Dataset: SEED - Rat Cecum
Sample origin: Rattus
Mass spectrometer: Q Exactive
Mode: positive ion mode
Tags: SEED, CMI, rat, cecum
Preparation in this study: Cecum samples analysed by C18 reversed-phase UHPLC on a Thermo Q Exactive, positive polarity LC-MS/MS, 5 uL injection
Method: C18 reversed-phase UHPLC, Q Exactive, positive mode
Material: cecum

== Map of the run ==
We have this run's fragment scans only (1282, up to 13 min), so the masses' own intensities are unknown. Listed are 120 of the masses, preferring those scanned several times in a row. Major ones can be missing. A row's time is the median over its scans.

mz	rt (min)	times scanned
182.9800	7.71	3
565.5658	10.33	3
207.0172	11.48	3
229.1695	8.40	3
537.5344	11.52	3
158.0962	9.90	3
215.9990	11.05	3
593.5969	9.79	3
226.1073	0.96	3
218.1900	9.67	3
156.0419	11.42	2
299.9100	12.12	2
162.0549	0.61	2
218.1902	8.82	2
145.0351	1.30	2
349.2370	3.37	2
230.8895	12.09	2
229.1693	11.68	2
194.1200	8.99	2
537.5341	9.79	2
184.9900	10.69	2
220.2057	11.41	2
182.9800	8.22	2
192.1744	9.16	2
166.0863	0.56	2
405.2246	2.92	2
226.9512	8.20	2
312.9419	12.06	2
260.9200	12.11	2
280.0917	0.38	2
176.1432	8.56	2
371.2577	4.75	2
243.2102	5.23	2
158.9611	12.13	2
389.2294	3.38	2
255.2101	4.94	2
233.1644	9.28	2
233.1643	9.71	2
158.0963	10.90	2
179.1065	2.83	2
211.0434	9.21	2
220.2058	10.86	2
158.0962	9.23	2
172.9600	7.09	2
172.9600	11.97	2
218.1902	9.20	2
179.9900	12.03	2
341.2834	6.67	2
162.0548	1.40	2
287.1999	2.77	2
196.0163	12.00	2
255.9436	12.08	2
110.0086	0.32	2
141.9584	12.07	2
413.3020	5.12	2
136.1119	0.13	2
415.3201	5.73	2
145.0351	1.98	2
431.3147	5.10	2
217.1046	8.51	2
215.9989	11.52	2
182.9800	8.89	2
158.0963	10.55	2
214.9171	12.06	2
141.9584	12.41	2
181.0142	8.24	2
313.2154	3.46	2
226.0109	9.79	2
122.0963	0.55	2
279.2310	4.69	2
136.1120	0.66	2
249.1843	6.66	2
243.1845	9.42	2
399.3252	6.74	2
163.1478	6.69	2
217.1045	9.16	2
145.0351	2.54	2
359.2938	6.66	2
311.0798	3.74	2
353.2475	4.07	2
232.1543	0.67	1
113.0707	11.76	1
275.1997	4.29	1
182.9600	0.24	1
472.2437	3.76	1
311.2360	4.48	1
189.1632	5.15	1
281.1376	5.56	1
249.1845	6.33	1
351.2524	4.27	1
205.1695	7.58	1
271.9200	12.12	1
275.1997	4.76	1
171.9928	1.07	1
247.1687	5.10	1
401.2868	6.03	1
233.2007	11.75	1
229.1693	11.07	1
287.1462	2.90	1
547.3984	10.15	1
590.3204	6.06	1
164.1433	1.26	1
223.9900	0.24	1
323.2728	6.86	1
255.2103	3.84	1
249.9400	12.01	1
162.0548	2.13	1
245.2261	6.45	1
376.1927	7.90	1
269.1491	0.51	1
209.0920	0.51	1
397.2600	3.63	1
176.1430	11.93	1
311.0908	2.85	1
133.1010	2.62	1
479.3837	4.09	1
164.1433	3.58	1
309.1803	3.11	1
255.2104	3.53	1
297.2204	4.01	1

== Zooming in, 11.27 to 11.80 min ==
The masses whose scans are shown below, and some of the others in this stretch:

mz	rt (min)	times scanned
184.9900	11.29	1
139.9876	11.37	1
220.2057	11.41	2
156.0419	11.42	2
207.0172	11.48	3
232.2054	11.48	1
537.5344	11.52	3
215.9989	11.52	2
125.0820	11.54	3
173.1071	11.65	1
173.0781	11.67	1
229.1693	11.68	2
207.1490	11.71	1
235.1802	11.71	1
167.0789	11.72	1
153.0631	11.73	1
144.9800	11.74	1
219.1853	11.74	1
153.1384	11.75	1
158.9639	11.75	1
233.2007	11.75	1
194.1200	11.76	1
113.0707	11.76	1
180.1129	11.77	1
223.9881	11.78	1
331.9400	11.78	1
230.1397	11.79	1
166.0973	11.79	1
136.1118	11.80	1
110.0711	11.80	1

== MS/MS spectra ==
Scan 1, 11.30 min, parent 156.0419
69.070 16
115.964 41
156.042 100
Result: Reads as inorganic or metal-containing ion. This scan alone may not settle the call.

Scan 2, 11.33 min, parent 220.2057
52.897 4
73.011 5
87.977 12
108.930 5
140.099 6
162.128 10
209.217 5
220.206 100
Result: Ion formula probably C15H26N+. This scan alone may not settle the call.

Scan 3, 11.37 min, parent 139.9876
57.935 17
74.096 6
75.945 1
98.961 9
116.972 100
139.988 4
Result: Reads as inorganic or metal-containing ion.

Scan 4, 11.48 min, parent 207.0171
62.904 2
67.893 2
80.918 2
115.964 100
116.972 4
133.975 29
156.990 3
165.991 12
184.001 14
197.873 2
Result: Reads as inorganic or metal-containing ion.

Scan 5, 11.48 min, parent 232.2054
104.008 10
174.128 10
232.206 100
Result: Ion C16H26N+, likely [M+H]+ of C16H25N; structure open.

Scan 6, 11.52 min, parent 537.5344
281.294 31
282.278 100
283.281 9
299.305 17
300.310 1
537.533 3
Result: [M+H]+ of C34H68N2O2; a weak lead is N-[2-(hexadecanoylamino)ethyl]hexadecanamide, CCCCCCCCCCCCCCCC(=O)NCCNC(=O)CCCCCCCCCCCCCCC or something close to it.
Peaks:
- m/z 281.294 C18H37N2+
- m/z 282.278 C18H36NO+
- m/z 299.305 C18H39N2O+
- m/z 537.533 C34H69N2O2+ (precursor)

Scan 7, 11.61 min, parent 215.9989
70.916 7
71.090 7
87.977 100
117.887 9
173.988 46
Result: Reads as inorganic or metal-containing ion.

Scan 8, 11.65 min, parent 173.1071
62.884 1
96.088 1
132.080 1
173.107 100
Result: Ion formula C11H13N2+; adduct and structure open.

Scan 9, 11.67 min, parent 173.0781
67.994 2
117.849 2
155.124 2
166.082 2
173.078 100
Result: Reads as inorganic or metal-containing ion. This scan alone may not settle the call.

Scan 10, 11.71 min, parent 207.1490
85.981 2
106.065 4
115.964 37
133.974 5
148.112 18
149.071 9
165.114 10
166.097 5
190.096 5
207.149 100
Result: Ion formula probably C12H19N2O+. This scan alone may not settle the call.

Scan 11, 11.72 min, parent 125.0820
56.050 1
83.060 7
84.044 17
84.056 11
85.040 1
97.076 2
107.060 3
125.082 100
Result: Ion formula C5H9N4+; adduct and structure open.

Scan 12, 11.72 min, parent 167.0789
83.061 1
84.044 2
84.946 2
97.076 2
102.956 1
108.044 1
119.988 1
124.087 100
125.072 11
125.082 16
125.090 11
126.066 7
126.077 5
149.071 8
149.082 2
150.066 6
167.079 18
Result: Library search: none. No confident formula. Low-mass fragments fit 126.066 C5H8N3O+, 125.082 C5H9N4+.

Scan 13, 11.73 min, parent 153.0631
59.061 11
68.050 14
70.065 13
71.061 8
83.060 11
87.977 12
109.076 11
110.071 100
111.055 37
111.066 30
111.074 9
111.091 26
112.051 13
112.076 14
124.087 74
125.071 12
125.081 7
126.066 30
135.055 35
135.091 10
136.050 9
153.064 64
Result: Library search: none. No confident formula. Low-mass fragments fit 112.051 C4H6N3O+, 111.066 C4H7N4+, 111.055 C5H7N2O+, 83.060 C4H7N2+, 71.061 C3H7N2+, 70.065 C4H8N+, 68.050 C4H6N+, 59.061 C2H7N2+.

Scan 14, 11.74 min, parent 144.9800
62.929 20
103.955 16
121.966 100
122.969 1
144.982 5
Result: Reads as inorganic or metal-containing ion. This scan alone may not settle the call.

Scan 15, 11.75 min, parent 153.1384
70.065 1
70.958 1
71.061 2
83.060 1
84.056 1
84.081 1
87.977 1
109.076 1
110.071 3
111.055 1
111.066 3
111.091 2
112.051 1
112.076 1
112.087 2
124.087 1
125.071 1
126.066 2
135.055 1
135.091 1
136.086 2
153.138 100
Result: Ion formula C9H17N2+; adduct and structure open. This scan alone may not settle the call.

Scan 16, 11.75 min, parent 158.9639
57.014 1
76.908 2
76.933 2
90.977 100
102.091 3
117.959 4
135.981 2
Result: Reads as salt cluster ion.

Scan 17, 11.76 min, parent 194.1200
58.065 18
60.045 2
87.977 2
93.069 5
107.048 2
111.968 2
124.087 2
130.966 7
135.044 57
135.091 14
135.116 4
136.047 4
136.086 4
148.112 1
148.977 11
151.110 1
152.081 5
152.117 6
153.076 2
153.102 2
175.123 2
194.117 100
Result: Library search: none. No confident formula. Low-mass fragments fit 58.065 C3H8N+.

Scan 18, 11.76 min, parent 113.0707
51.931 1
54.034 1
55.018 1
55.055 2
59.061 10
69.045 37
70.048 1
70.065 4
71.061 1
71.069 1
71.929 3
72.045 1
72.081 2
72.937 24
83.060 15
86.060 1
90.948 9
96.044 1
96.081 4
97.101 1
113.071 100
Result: Ion C5H9N2O+, likely [M+H]+ of C5H8N2O; structure open.
Structure candidates for C5H8N2O [M+H]+, most likely first:
- 0.18 OCCn1ccnc1
- 0.82 none of these
Peaks:
- m/z 55.055 C4H7+
- m/z 59.061 C2H7N2+
- m/z 69.045 C3H5N2+
- m/z 70.065 C4H8N+
- m/z 83.060 C4H7N2+
- m/z 113.071 C5H9N2O+ (precursor)

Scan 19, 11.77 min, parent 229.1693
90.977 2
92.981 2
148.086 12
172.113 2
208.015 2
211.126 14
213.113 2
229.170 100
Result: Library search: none. No confident formula. Low-mass fragments fit 172.113 C12H14N+.

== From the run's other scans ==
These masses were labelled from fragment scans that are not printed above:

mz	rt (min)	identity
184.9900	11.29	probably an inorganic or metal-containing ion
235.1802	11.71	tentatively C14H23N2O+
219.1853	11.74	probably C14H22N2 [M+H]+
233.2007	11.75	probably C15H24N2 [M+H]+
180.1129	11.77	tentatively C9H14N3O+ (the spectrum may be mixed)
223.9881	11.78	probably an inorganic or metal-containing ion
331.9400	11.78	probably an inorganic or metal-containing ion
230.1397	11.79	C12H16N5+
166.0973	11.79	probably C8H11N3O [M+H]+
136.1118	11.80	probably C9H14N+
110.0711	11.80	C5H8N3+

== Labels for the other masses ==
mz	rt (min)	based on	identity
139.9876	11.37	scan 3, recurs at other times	probably an inorganic or metal-containing ion (perhaps background, or a peak's tail)
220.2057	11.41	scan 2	tentatively C15H26N+
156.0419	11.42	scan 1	probably an inorganic or metal-containing ion
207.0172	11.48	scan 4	probably an inorganic or metal-containing ion
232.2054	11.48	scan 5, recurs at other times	probably C16H25N [M+H]+ (perhaps background, or a peak's tail)
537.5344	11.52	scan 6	tentatively N-[2-(hexadecanoylamino)ethyl]hexadecanamide or an isomer, C34H68N2O2 [M+H]+, usually a lab contaminant
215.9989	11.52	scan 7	probably an inorganic or metal-containing ion
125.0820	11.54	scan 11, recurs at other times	probably C5H9N4+ (perhaps background, or a peak's tail)
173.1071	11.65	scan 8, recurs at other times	probably C11H13N2+ (perhaps background, or a peak's tail)
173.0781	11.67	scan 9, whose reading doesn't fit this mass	no label
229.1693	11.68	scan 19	no label
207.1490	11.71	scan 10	tentatively C12H19N2O+
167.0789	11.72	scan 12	no label
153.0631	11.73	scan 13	no label
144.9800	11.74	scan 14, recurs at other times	probably an inorganic or metal-containing ion (perhaps background, or a peak's tail)
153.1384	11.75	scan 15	probably C9H17N2+
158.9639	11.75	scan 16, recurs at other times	probably a salt cluster ion (perhaps background, or a peak's tail)
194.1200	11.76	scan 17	no label
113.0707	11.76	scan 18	probably C5H8N2O [M+H]+